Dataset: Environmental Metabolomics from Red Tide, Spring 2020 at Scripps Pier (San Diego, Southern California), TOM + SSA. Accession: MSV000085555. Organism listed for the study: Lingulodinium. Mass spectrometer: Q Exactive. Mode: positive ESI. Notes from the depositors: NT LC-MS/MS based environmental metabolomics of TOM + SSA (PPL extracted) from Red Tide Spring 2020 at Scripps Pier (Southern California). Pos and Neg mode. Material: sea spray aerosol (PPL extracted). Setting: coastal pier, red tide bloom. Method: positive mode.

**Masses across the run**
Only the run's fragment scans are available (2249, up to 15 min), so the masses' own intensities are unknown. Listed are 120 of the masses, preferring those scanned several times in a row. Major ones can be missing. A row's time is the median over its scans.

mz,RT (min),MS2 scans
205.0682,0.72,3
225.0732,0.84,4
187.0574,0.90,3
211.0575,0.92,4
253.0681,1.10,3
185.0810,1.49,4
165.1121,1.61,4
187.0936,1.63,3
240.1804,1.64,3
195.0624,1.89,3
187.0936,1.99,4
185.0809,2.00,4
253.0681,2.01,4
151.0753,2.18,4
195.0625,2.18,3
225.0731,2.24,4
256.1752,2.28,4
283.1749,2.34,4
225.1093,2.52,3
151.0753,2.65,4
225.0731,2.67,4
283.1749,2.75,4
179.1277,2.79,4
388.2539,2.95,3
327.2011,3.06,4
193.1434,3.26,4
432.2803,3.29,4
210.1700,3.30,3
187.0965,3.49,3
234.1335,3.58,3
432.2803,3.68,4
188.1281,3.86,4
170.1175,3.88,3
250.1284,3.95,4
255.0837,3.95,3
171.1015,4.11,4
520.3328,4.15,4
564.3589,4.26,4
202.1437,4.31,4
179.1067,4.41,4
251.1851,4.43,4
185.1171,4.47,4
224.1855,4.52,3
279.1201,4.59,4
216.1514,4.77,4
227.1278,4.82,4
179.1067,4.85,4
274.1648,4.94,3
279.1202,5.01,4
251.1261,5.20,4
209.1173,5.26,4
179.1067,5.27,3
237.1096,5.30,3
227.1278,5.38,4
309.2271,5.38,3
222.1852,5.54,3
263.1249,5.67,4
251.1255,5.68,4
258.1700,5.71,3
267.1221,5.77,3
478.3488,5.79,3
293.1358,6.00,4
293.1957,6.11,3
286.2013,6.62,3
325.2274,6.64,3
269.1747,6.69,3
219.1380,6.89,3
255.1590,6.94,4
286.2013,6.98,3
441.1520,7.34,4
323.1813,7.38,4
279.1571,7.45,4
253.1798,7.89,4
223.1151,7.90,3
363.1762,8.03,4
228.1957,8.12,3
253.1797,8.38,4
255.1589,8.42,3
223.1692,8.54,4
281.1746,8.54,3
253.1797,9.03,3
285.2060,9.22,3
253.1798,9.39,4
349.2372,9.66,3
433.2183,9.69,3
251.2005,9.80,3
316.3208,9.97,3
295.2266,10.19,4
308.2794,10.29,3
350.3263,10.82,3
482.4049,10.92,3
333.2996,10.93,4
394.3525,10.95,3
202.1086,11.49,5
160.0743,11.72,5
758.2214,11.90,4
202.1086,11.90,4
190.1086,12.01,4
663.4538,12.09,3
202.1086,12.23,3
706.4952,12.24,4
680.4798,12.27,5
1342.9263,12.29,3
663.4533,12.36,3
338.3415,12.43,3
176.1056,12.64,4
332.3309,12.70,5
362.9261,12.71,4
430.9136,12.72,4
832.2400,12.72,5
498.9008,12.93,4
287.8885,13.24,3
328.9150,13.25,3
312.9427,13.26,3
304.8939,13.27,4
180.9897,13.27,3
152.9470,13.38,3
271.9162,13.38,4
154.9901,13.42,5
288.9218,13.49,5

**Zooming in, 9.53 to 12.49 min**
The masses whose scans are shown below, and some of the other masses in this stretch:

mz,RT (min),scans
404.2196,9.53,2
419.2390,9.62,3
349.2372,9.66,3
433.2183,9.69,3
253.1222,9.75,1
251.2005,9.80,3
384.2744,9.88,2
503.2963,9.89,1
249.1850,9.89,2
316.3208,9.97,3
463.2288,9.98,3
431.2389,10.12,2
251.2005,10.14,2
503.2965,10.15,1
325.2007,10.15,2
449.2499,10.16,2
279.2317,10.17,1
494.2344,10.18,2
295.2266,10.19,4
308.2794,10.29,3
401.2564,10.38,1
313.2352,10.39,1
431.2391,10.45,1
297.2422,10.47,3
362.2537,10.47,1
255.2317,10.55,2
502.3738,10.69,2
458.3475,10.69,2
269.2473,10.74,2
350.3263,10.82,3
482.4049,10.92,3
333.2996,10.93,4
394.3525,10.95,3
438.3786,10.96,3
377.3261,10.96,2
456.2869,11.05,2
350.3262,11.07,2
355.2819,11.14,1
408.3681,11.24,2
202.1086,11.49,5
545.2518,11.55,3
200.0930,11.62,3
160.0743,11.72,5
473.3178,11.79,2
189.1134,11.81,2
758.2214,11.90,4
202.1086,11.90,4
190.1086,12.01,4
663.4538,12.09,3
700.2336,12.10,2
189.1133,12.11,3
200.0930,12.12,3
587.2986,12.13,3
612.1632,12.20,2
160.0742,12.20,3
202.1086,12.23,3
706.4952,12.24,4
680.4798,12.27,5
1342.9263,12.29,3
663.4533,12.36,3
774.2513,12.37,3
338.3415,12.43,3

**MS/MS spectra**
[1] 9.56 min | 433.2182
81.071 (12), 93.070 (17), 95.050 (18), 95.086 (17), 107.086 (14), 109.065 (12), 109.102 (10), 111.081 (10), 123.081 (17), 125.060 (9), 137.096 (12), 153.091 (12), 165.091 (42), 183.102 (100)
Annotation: Small ions: 137.096 C9H13O+, 125.060 C7H9O2+, 111.081 C7H11O+, 109.102 C8H13+, 109.065 C7H9O+, 107.086 C8H11+, 95.086 C7H11+, 95.050 C6H7O+, 93.070 C7H9+. Formula: undetermined. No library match. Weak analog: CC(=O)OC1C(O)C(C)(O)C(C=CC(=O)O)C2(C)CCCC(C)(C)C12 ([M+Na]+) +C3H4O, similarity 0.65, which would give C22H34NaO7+.

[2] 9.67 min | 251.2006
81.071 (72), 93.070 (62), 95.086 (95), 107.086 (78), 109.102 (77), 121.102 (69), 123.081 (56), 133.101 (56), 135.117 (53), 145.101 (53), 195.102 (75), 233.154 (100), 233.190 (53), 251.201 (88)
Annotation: Composition C16H27O2+; not identified further.
Peaks:
m/z 81.071 C6H9+
m/z 93.070 C7H9+
m/z 95.086 C7H11+
m/z 107.086 C8H11+
m/z 109.102 C8H13+
m/z 135.117 C10H15+
m/z 233.190 C16H25O+
m/z 251.201 C16H27O2+ (precursor)

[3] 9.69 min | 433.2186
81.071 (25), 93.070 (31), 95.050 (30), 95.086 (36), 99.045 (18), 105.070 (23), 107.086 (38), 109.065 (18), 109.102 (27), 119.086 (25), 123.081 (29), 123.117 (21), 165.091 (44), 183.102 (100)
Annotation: Small ions: 123.117 C9H15+, 119.086 C9H11+, 109.102 C8H13+, 109.065 C7H9O+, 107.086 C8H11+, 105.070 C8H9+, 99.045 C5H7O2+, 95.086 C7H11+, 95.050 C6H7O+, 93.070 C7H9+. Candidate ion formulas, none certain: C20H37N2O4S2+, score 0.14; C19H33N2O9+, score 0.11. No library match. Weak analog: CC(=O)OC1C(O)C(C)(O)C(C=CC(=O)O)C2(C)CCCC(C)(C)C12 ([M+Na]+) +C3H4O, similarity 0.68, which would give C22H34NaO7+.

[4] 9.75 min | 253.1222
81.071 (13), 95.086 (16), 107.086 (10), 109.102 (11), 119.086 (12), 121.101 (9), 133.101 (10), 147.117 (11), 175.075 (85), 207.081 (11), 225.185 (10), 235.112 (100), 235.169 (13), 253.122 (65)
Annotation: Ion formula probably C17H17O2+. This spectrum alone may not be enough to confirm it.
Peaks:
m/z 81.071 C6H9+
m/z 95.086 C7H11+
m/z 107.086 C8H11+
m/z 119.086 C9H11+
m/z 175.075 C11H11O2+
m/z 207.081 C15H11O+
m/z 235.112 C17H15O+
m/z 253.122 C17H17O2+ (precursor)

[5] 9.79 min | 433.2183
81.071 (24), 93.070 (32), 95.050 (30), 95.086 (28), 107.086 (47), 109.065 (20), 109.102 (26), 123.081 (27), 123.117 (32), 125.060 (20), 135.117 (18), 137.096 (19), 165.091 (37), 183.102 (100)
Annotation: Small ions: 165.091 C10H13O2+, 137.096 C9H13O+, 135.117 C10H15+, 125.060 C7H9O2+, 123.117 C9H15+, 109.102 C8H13+, 109.065 C7H9O+, 107.086 C8H11+, 95.086 C7H11+, 95.050 C6H7O+, 93.070 C7H9+. Candidate ion formulas, none certain: C19H33N2O9+, score 0.41. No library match. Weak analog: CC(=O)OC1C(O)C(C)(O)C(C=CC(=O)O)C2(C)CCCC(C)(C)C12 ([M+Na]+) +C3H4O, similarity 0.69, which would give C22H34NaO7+.

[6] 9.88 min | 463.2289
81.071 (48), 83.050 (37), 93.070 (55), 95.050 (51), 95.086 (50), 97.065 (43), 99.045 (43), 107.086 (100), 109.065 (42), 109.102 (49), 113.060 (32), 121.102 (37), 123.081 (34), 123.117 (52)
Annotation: Small ions: 123.117 C9H15+, 113.060 C6H9O2+, 109.102 C8H13+, 109.065 C7H9O+, 107.086 C8H11+, 99.045 C5H7O2+, 97.065 C6H9O+, 95.086 C7H11+, 95.050 C6H7O+, 93.070 C7H9+, 83.050 C5H7O+, 81.071 C6H9+. Candidate ion formulas, none certain: C20H35N2O10+, score 0.30. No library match. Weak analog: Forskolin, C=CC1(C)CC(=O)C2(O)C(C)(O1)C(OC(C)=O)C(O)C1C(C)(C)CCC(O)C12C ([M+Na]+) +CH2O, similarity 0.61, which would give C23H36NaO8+.

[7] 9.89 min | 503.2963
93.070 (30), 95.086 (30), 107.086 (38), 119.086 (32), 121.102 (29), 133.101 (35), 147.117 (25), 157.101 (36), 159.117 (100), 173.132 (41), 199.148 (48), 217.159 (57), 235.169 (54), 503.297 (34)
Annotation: Small ions: 173.132 C13H17+, 159.117 C12H15+, 157.101 C12H13+, 147.117 C11H15+, 119.086 C9H11+, 107.086 C8H11+, 95.086 C7H11+, 93.070 C7H9+. Formula: undetermined. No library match. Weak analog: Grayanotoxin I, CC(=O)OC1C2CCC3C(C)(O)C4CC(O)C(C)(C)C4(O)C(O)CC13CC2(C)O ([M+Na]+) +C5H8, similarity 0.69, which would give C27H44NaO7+.

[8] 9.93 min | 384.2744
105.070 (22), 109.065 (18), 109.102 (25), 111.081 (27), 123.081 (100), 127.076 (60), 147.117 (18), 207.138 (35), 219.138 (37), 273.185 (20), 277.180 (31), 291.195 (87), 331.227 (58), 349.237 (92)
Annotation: Ion C21H38NO5+, likely [M+NH4]+ of C21H34O5; structure open.
Peaks:
m/z 105.070 C8H9+
m/z 109.065 C7H9O+
m/z 109.102 C8H13+
m/z 111.081 C7H11O+
m/z 127.076 C7H11O2+
m/z 147.117 C11H15+
m/z 207.138 C13H19O2+
m/z 273.185 C18H25O2+
m/z 291.195 C18H27O3+
m/z 331.227 C21H31O3+
m/z 349.237 C21H33O4+

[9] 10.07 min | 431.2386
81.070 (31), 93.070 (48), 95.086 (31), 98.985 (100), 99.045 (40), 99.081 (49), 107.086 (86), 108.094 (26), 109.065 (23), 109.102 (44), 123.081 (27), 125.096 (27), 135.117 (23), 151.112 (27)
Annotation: Small ions: 151.112 C10H15O+, 135.117 C10H15+, 125.096 C8H13O+, 109.102 C8H13+, 109.065 C7H9O+, 107.086 C8H11+, 99.081 C6H11O+, 99.045 C5H7O2+, 95.086 C7H11+, 93.070 C7H9+, 81.070 C6H9+. Formula: undetermined. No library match. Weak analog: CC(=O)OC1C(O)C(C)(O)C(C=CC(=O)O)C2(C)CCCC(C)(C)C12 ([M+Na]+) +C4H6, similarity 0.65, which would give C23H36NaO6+.

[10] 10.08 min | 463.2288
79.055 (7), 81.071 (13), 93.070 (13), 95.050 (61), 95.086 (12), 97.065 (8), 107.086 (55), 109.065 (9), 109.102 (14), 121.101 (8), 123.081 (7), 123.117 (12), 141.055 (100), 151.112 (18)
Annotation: Small ions: 151.112 C10H15O+, 141.055 C7H9O3+, 123.117 C9H15+, 109.102 C8H13+, 109.065 C7H9O+, 107.086 C8H11+, 97.065 C6H9O+, 95.086 C7H11+, 95.050 C6H7O+, 93.070 C7H9+. Formula: undetermined. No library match.

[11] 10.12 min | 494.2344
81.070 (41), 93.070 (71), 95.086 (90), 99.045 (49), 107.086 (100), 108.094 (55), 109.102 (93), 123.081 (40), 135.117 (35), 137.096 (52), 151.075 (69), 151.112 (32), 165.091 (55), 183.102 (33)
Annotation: Small ions: 151.112 C10H15O+, 137.096 C9H13O+, 135.117 C10H15+, 109.102 C8H13+, 107.086 C8H11+, 99.045 C5H7O2+, 95.086 C7H11+, 93.070 C7H9+, 81.070 C6H9+. Candidate ion formulas, none certain: C20H36N3O11+, score 0.21. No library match.

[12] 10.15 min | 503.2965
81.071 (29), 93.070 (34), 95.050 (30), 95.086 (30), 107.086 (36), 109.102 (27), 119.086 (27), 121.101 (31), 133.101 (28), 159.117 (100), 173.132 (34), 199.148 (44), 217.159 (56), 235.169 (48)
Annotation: Small ions: 159.117 C12H15+, 119.086 C9H11+, 109.102 C8H13+, 107.086 C8H11+, 95.086 C7H11+, 95.050 C6H7O+, 93.070 C7H9+. Candidate ion formulas, none certain: C24H43N2O9+, score 0.44. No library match. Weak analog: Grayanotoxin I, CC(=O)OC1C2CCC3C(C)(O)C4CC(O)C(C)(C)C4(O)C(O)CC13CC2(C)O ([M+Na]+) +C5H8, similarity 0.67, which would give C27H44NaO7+.

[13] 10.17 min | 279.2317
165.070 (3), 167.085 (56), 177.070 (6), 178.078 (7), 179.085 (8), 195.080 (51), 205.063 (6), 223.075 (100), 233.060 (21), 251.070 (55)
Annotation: Composition C18H31O2+; not identified further. A better scan would help confirm this. Much of the strong signal is not assigned to this ion.

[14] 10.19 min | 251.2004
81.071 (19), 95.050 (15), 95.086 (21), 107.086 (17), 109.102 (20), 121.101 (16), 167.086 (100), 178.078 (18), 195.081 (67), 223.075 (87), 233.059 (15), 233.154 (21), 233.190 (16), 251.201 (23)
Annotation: Composition C16H27O2+; not identified further. A better scan would help confirm this. Much of the strong signal is not assigned to this ion.

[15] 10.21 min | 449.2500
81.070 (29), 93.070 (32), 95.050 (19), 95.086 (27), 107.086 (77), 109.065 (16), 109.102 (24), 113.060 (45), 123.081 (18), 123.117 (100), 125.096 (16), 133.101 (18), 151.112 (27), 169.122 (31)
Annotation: Small ions: 169.122 C10H17O2+, 151.112 C10H15O+, 125.096 C8H13O+, 123.117 C9H15+, 113.060 C6H9O2+, 109.102 C8H13+, 109.065 C7H9O+, 107.086 C8H11+, 95.086 C7H11+, 95.050 C6H7O+, 93.070 C7H9+, 81.070 C6H9+. Candidate ion formulas, none certain: C20H37N2O9+, score 0.17. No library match.

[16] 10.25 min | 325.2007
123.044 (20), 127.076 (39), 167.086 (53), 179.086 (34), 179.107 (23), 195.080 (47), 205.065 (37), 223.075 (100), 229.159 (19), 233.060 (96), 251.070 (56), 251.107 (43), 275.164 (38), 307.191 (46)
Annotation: Ion formula probably C18H29O5+. Much of the strong signal is not assigned to this ion.

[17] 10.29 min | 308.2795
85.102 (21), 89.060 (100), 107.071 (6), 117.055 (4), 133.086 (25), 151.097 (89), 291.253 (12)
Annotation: Tentatively 2-[2-(2-decoxyethoxy)ethoxy]ethanol, CCCCCCCCCCOCCOCCOCCO or a related isomer (C16H34O4, [M+NH4]+).
Peaks:
m/z 85.102 C6H13+
m/z 107.071 C4H11O3+
m/z 151.097 C6H15O4+
m/z 291.253 C16H35O4+

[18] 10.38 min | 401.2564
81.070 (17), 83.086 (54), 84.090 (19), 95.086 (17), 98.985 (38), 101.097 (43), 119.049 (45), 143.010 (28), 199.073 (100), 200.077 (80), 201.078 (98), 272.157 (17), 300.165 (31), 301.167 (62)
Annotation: Small ions: 101.097 C6H13O+, 95.086 C7H11+, 83.086 C6H11+, 81.070 C6H9+. Formula: undetermined. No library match.

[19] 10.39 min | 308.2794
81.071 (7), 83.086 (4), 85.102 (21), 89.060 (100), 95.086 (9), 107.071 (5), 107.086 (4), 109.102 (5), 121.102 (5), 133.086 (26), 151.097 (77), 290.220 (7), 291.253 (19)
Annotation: Tentatively 2-[2-(2-decoxyethoxy)ethoxy]ethanol, CCCCCCCCCCOCCOCCOCCO or a related isomer (C16H34O4, [M+NH4]+). Class: Organooxygen compounds.
Peaks:
m/z 81.071 C6H9+
m/z 85.102 C6H13+
m/z 95.086 C7H11+
m/z 107.071 C4H11O3+
m/z 107.086 C8H11+
m/z 109.102 C8H13+
m/z 151.097 C6H15O4+
m/z 291.253 C16H35O4+

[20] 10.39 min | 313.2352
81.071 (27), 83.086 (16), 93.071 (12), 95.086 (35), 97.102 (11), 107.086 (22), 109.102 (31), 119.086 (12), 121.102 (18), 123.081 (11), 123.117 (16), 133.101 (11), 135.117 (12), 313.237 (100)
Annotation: Ion C16H34NaO4+, likely [M+Na]+ of C16H34O4; structure open. Another ion of the same compound would help confirm this.
Peaks:
m/z 81.071 C6H9+
m/z 83.086 C6H11+
m/z 93.071 C7H9+
m/z 95.086 C7H11+
m/z 97.102 C7H13+
m/z 107.086 C8H11+
m/z 109.102 C8H13+
m/z 119.086 C9H11+
m/z 123.117 C9H15+
m/z 135.117 C10H15+
m/z 313.237 C16H34NaO4+ (precursor)

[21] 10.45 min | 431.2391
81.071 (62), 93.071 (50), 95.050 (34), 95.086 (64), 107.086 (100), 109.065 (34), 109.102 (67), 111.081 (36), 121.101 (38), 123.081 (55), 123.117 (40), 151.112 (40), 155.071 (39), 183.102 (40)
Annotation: Small ions: 155.071 C8H11O3+, 151.112 C10H15O+, 123.117 C9H15+, 111.081 C7H11O+, 109.102 C8H13+, 109.065 C7H9O+, 107.086 C8H11+, 95.086 C7H11+, 95.050 C6H7O+, 93.071 C7H9+. Candidate ion formulas, none certain: C20H35N2O8+, score 0.20. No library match. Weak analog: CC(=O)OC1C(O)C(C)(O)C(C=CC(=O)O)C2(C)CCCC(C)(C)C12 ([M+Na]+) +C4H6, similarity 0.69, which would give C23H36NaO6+.

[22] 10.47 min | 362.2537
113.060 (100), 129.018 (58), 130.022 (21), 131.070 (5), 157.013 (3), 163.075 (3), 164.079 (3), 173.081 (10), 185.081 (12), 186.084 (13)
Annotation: Small ions: 173.081 C8H13O4+, 131.070 C6H11O3+, 129.018 C5H5O4+, 113.060 C6H9O2+. Formula: undetermined. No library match.

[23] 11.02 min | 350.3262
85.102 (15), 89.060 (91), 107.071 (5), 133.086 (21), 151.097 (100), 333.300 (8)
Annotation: Tentatively 2-[2-(2-tridecoxyethoxy)ethoxy]ethanol, CCCCCCCCCCCCCOCCOCCOCCO or a related isomer (C19H40O4, [M+NH4]+).
Peaks:
m/z 85.102 C6H13+
m/z 107.071 C4H11O3+
m/z 151.097 C6H15O4+
m/z 333.300 C19H41O4+

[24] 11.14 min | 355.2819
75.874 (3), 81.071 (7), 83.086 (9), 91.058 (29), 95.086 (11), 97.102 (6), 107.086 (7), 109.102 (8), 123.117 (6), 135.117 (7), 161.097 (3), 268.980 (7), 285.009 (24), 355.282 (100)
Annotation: Appears at about the same time as scan 23, and the two masses fit one molecule, C19H40O4, as [M+NH4]+ there and [M+Na]+ here. That would make the ion C19H40NaO4+.

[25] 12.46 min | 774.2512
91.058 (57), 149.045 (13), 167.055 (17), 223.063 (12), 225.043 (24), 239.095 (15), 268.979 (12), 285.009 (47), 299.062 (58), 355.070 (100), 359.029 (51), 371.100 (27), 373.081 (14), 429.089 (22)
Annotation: Reads as siloxane background ion.

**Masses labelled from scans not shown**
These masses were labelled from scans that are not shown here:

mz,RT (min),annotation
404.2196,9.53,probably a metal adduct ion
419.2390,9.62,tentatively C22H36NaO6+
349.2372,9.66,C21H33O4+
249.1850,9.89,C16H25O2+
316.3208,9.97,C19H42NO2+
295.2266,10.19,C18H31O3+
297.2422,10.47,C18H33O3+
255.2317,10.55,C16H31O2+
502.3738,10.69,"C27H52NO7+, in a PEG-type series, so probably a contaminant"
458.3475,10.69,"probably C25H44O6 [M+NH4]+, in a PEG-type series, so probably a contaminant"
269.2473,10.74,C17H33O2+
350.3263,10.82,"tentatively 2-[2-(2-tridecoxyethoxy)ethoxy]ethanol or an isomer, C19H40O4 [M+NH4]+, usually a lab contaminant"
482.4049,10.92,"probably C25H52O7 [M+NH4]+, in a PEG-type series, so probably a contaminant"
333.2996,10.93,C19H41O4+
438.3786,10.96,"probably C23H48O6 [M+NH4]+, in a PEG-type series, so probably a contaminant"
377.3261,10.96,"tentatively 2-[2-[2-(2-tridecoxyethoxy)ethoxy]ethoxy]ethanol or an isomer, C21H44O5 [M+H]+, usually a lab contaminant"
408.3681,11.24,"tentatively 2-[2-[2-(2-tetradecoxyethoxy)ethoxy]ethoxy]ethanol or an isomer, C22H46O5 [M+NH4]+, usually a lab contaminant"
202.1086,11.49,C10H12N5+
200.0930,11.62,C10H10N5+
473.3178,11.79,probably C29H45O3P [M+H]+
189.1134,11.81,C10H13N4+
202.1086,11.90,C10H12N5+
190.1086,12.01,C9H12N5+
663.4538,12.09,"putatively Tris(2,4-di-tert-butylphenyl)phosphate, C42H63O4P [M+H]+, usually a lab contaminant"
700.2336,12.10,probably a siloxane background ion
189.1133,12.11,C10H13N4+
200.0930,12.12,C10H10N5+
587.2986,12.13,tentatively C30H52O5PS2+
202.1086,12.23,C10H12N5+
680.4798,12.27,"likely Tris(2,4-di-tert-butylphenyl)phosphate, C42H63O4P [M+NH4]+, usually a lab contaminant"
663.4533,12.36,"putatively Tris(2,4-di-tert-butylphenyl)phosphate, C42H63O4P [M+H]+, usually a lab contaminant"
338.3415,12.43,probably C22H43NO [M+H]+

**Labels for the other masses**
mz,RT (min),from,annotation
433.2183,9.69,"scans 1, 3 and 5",no label
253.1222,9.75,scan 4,tentatively C17H17O2+
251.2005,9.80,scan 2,C16H27O2+
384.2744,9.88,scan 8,probably C21H34O5 [M+NH4]+
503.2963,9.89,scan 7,no label
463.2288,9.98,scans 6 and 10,no label
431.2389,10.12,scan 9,no label
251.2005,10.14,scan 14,probably C16H27O2+ (the spectrum may be mixed)
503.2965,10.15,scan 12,no label
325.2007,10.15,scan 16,tentatively C18H29O5+ (the spectrum may be mixed)
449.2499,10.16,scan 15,no label
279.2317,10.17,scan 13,probably C18H31O2+ (the spectrum may be mixed)
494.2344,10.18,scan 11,no label
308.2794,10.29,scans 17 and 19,"tentatively 2-[2-(2-decoxyethoxy)ethoxy]ethanol or an isomer, C16H34O4 [M+NH4]+, usually a lab contaminant"
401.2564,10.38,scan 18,no label
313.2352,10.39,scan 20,probably C16H34O4 [M+Na]+
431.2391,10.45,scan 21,no label
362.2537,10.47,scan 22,no label
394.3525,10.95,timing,"probably [M+NH4]+ of the molecule that gives 377.3261 (C21H44O5), usually a lab contaminant"
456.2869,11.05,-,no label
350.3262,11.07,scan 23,"tentatively 2-[2-(2-tridecoxyethoxy)ethoxy]ethanol or an isomer, C19H40O4 [M+NH4]+, usually a lab contaminant"
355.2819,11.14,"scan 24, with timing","probably [M+Na]+ of the molecule that gives 350.3262 (tentatively 2-[2-(2-tridecoxyethoxy)ethoxy]ethanol or an isomer), usually a lab contaminant"
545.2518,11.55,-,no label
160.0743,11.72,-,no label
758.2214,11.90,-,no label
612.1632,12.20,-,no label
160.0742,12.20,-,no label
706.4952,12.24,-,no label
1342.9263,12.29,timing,"probably [2M+NH4]+ of the molecule that gives 663.4533 (putatively Tris(2,4-di-tert-butylphenyl)phosphate), usually a lab contaminant"
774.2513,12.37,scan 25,probably a siloxane background ion

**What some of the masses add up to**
- At 10.96 min, 2 masses probably come from one molecule, tentatively 2-[2-[2-(2-tridecoxyethoxy)ethoxy]ethoxy]ethanol or an isomer (C21H44O5), usually a lab contaminant: 377.3261 [M+H]+ and 394.3525 [M+NH4]+.
- At 11.07 min, 2 masses probably come from one molecule, tentatively 2-[2-(2-tridecoxyethoxy)ethoxy]ethanol or an isomer (C19H40O4), usually a lab contaminant: 350.3262 [M+NH4]+ and 355.2819 [M+Na]+.
- At 12.36 min, 2 masses probably come from one molecule, putatively Tris(2,4-di-tert-butylphenyl)phosphate (C42H63O4P), usually a lab contaminant: 663.4533 [M+H]+ and 1342.9263 [2M+NH4]+.